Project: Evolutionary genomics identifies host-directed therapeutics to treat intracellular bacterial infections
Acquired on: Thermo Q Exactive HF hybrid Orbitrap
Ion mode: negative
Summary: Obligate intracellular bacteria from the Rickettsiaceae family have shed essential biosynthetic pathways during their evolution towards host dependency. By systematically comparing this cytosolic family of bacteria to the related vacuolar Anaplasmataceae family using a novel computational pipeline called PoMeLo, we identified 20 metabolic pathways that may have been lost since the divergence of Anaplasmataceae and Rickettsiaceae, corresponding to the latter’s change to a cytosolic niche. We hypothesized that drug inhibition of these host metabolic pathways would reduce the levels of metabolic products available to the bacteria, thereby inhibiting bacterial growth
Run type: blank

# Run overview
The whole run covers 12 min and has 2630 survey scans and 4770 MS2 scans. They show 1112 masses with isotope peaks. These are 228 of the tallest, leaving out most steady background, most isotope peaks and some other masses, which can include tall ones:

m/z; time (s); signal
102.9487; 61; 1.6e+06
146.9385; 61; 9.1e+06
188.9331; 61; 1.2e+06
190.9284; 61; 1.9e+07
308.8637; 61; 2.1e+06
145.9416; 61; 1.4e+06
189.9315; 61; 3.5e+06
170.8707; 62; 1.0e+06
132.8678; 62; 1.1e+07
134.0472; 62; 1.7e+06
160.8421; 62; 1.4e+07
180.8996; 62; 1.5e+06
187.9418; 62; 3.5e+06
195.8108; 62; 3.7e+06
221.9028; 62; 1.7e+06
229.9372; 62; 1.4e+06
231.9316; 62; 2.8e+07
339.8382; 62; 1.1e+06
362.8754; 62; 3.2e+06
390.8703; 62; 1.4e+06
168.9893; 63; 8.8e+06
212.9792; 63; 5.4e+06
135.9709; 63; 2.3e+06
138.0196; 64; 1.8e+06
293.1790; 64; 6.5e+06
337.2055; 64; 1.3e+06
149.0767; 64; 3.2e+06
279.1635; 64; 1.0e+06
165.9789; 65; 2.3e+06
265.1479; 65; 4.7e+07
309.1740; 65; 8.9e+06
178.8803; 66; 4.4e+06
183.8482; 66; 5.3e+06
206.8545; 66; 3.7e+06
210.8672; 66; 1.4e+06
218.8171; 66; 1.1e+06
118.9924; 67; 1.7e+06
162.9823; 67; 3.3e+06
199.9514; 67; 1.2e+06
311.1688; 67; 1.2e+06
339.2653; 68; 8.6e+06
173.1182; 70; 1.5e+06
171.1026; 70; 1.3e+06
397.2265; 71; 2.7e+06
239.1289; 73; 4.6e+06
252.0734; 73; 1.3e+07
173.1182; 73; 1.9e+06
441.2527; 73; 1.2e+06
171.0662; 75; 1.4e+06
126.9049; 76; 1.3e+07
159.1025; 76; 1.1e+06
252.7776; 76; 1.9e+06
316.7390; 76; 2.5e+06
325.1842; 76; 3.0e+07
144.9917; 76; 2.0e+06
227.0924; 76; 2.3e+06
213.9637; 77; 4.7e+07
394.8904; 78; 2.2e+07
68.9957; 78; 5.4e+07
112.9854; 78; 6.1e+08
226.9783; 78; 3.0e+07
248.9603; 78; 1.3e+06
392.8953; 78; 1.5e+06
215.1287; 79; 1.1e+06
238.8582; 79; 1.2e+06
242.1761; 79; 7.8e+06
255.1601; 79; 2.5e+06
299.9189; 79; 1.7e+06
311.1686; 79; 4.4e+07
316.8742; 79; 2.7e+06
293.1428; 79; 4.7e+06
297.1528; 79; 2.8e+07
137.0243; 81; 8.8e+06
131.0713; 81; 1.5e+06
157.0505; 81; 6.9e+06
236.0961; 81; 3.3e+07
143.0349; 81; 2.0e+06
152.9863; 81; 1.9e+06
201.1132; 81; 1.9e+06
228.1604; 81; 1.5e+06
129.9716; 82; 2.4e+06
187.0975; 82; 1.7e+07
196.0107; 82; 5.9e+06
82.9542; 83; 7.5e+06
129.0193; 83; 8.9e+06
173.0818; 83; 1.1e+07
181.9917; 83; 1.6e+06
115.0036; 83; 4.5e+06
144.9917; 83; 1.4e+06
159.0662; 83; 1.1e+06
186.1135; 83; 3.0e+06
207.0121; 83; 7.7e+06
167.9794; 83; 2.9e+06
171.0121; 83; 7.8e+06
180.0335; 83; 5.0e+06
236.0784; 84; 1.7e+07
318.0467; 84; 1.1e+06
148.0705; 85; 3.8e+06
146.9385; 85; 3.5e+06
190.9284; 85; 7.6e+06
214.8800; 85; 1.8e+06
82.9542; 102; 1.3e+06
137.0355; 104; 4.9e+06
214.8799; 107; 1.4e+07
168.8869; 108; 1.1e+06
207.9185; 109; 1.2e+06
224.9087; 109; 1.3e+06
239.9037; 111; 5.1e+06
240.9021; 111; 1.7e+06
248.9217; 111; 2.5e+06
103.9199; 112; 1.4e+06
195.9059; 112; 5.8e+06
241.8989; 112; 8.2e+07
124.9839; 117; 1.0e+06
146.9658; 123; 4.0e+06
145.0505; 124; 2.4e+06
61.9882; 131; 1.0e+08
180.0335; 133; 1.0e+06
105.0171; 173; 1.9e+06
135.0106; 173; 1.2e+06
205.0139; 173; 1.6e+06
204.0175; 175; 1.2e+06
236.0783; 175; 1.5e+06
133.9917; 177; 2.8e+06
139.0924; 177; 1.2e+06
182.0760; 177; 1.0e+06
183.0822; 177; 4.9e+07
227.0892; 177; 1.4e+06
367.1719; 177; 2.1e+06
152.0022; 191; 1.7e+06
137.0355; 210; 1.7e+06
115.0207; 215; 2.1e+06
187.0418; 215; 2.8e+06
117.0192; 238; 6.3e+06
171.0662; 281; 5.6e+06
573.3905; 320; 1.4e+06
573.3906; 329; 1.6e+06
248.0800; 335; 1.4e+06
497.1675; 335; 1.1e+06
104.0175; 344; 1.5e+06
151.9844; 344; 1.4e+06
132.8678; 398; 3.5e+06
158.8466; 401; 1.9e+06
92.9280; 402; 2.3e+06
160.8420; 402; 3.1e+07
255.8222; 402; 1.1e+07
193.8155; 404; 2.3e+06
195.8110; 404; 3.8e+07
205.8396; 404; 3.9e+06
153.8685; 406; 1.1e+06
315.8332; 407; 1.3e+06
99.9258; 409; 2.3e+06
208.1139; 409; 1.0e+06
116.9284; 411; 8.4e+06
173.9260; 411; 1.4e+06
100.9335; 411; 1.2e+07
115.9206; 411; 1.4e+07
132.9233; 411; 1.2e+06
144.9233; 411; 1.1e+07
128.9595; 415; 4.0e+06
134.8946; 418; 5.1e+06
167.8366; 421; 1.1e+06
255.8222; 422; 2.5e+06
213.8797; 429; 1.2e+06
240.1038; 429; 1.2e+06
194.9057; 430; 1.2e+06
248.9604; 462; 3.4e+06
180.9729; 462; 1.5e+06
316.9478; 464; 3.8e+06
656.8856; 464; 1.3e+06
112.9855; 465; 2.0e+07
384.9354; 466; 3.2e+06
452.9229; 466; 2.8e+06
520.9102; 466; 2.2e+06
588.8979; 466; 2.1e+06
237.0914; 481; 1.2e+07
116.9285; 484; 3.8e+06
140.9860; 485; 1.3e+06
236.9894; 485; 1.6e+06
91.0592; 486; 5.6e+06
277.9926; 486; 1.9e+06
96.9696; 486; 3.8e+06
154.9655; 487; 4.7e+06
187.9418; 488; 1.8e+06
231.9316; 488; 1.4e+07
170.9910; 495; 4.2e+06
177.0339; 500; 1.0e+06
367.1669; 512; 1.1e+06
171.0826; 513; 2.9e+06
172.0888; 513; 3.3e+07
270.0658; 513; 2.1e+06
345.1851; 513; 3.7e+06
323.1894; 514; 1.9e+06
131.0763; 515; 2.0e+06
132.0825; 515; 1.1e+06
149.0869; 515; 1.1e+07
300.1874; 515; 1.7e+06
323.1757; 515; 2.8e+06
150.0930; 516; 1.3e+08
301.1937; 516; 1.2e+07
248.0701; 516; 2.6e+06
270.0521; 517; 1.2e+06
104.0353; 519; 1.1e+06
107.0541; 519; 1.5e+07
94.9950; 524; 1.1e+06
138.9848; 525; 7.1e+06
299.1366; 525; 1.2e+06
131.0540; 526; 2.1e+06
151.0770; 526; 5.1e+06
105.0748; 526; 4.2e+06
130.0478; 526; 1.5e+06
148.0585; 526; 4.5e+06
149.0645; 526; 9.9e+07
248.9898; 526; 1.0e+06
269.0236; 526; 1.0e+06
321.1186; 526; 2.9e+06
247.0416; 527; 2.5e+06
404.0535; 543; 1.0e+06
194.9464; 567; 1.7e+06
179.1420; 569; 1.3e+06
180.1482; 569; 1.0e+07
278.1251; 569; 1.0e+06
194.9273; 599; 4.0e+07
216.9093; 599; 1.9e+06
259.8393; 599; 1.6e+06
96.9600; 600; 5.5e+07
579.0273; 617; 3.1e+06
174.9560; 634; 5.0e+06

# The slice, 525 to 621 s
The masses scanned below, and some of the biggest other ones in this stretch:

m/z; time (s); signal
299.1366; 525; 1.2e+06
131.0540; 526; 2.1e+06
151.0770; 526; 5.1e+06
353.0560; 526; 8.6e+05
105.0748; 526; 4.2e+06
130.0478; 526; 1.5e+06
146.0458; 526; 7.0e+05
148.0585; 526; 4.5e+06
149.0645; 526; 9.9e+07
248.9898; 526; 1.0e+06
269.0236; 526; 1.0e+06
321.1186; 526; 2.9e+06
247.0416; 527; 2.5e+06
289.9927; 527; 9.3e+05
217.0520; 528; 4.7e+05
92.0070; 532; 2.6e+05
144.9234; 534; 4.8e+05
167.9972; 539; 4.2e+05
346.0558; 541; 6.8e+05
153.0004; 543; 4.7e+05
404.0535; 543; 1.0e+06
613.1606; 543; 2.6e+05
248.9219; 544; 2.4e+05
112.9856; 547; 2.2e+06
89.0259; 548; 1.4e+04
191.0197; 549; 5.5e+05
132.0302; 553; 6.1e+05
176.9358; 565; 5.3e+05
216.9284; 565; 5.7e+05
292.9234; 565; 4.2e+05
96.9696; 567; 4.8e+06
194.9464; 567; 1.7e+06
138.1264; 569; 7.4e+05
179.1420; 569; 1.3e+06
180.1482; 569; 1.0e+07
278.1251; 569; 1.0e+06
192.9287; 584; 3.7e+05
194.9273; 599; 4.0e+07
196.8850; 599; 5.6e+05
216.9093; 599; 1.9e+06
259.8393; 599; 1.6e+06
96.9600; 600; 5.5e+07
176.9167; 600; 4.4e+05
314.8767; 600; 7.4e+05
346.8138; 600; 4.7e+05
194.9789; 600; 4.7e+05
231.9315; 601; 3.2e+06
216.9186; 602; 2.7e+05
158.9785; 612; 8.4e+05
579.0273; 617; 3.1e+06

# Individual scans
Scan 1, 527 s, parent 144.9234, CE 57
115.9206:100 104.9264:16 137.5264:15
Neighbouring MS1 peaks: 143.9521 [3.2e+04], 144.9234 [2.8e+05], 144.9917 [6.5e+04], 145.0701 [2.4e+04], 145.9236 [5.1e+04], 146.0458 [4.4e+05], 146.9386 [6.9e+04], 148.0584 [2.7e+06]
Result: Reads as inorganic or metal-containing ion. This scan alone may not settle the call.

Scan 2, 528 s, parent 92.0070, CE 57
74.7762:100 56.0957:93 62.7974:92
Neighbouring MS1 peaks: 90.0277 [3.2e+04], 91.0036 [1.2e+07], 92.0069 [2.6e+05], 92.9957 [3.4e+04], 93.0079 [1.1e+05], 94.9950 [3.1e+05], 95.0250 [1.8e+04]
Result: Best ion formula, uncertain: C2H3O4-. The selected precursor is its M+1 isotope peak.

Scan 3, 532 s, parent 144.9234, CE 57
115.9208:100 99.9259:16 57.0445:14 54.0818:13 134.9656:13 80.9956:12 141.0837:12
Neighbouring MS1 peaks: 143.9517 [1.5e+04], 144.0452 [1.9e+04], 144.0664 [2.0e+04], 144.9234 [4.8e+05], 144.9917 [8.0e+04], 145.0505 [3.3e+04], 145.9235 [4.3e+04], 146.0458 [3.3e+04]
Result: Reads as inorganic or metal-containing ion.

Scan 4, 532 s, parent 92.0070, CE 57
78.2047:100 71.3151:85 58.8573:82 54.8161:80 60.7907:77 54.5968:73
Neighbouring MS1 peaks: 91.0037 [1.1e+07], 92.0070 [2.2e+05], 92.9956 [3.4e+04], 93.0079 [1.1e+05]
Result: Best ion formula, uncertain: C2H3O4-. The selected precursor is its M+1 isotope peak.

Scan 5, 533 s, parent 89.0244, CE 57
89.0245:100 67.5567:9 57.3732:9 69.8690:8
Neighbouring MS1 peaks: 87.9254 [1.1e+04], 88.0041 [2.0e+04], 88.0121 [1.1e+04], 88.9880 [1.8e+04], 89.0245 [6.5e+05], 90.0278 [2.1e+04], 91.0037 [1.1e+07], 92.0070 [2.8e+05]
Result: Best ion formula, uncertain: C3H5O3-. This scan alone may not settle the call.

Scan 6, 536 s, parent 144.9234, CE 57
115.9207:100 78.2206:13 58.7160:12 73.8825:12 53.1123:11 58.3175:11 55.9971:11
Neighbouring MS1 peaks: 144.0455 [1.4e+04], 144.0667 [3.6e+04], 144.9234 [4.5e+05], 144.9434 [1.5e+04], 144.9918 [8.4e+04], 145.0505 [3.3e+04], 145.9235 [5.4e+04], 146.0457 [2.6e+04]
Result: Reads as inorganic or metal-containing ion. This scan alone may not settle the call.

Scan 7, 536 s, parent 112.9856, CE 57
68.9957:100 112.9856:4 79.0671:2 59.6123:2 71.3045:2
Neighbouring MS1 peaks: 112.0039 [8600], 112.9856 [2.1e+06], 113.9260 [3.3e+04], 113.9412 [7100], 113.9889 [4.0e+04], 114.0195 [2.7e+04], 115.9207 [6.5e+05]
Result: Tentatively Trifluoroacetic acid, O=C(O)C(F)(F)F (C2HF3O2, [M-H]-). Class: Carboxylic acids and derivatives. This scan alone may not settle the call.
Candidates for C2HF3O2 [M-H]-, with the chance of each:
- 0.54 Trifluoroacetic acid, O=C(O)C(F)(F)F
- 0.10 2,2-difluoro-2-hydroxyacetyl fluoride, O=C(F)C(O)(F)F
- 0.04 3,3,4-trifluorodioxetane, FC1OOC1(F)F
- 0.32 other
Peak assignments:
- 112.9856 C2F3O2- precursor
- 68.9957 CF3- (CO2 lost)

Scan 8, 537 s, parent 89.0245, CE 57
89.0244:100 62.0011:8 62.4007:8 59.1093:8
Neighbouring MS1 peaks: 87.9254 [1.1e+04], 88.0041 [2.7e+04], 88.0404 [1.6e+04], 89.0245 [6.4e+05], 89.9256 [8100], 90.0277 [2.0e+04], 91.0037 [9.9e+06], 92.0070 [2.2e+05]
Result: Best ion formula, uncertain: C3H5O3-. This scan alone may not settle the call.

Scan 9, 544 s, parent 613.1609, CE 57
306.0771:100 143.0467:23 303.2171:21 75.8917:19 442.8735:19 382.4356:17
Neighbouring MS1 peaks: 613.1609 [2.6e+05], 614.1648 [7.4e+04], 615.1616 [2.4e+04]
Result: Best ion formula, uncertain: C28H29N4O10S-.
Peak assignments:
- 143.0467 C5H7N2O3-

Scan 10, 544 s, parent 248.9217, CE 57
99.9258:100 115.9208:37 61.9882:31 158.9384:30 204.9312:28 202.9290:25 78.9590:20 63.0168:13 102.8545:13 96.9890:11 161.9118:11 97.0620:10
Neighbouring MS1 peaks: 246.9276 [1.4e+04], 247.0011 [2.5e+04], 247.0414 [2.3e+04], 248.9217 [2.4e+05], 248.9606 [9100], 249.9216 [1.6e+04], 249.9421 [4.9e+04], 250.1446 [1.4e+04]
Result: Reads as inorganic or metal-containing ion.

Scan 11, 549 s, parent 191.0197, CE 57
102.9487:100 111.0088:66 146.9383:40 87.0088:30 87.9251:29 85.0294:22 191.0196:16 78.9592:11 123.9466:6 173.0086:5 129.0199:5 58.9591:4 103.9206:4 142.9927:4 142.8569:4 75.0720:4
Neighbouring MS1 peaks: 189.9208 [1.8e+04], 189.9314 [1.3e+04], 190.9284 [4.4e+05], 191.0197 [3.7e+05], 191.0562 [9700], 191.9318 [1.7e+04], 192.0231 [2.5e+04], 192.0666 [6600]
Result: Composition C6H7O7-; not identified further. Some main peaks are unassigned, so the spectrum may be mixed. The spectrum may be mixed.

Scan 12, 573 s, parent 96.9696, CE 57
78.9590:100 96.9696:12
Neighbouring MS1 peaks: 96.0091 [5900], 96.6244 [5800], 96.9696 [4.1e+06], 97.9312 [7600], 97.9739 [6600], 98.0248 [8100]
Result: Composition H2O4P-; not identified further. May be an in-source fragment.
Peak assignments:
- 96.9696 H2O4P- precursor
- 78.9590 O3P- (H2O lost)

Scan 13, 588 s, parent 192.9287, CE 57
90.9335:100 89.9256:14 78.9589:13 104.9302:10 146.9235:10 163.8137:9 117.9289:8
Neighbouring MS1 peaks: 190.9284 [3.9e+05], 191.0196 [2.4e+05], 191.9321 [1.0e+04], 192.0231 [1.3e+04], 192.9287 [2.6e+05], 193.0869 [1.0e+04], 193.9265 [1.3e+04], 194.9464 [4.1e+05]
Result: Reads as inorganic or metal-containing ion.

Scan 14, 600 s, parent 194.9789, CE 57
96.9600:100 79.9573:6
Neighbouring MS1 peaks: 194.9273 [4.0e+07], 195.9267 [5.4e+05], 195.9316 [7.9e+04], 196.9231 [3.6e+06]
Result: Best ion formula, uncertain: C5H7O4S2-. The spectrum may be mixed.
Peak assignments:
- 96.9600 HO4S- (C5H6S lost)

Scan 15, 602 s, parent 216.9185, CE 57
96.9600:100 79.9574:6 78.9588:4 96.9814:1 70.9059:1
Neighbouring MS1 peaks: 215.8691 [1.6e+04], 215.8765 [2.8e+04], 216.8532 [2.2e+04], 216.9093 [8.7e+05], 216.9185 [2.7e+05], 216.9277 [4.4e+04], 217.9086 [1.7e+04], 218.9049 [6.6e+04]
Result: Reads as inorganic or metal-containing ion. The spectrum may be mixed.

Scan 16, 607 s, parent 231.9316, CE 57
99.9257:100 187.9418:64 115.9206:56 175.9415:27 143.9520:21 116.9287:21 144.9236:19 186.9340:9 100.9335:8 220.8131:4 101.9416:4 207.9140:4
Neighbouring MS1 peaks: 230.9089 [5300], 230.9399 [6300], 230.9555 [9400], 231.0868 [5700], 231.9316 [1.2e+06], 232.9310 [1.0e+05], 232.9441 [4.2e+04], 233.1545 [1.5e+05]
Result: Reads as inorganic or metal-containing ion.

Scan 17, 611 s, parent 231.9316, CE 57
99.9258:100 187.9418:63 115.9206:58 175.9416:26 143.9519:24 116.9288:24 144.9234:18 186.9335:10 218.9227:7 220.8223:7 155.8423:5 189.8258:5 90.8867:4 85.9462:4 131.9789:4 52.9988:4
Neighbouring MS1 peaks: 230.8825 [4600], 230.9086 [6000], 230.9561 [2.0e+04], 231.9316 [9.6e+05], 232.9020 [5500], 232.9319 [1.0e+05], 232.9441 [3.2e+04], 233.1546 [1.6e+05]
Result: Reads as inorganic or metal-containing ion.

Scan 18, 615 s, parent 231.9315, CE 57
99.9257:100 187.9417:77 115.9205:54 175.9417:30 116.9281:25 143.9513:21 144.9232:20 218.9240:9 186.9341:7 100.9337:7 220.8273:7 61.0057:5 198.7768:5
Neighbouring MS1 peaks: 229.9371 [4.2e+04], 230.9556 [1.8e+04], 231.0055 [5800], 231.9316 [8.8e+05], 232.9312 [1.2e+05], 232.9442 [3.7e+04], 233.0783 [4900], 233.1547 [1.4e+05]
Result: Reads as inorganic or metal-containing ion.

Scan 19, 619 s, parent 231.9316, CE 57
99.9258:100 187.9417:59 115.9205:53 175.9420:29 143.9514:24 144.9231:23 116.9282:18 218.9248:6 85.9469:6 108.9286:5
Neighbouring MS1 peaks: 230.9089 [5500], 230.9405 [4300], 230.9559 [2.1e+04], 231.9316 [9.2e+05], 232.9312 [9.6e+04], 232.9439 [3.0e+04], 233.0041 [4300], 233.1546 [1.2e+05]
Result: Reads as inorganic or metal-containing ion.

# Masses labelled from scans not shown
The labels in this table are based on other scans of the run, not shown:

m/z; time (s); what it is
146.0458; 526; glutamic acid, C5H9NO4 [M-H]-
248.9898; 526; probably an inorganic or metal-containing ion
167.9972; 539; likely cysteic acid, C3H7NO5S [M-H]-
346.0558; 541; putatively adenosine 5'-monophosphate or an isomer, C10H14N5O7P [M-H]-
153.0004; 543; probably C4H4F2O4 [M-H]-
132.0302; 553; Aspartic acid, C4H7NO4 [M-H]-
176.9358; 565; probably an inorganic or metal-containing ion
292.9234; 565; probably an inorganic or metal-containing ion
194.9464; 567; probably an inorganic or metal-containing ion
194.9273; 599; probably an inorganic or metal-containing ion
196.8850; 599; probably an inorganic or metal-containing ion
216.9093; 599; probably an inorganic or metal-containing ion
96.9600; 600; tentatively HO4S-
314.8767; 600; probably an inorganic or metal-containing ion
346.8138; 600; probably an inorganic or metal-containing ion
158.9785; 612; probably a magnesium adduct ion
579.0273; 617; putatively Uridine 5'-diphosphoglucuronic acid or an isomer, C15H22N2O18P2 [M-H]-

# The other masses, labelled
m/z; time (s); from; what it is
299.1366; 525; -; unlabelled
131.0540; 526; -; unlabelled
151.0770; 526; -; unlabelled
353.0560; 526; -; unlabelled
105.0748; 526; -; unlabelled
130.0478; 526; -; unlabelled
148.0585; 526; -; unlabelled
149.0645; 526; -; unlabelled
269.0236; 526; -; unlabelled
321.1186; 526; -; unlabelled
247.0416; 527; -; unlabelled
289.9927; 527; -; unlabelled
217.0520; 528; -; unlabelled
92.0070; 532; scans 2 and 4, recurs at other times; perhaps an isotope peak of C2H3O4- (perhaps background, or a peak's tail)
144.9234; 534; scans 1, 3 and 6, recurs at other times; probably an inorganic or metal-containing ion (perhaps background, or a peak's tail)
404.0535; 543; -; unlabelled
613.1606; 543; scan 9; tentatively C28H29N4O10S-
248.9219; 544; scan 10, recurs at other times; probably an inorganic or metal-containing ion (perhaps background, or a peak's tail)
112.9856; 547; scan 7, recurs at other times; tentatively Trifluoroacetic acid, C2HF3O2 [M-H]-, usually a lab contaminant (perhaps background, or a peak's tail)
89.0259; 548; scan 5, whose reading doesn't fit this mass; unlabelled
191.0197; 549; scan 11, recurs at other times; probably C6H7O7- (the spectrum may be mixed) (perhaps background, or a peak's tail)
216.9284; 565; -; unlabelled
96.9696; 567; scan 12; probably H2O4P-
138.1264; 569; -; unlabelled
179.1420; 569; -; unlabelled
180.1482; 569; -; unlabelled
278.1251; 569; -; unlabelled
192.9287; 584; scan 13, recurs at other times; probably an inorganic or metal-containing ion (perhaps background, or a peak's tail)
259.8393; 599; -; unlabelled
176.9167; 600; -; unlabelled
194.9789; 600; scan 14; tentatively C5H7O4S2- (the spectrum may be mixed)
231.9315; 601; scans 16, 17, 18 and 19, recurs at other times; probably an inorganic or metal-containing ion (perhaps background, or a peak's tail)
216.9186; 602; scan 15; probably an inorganic or metal-containing ion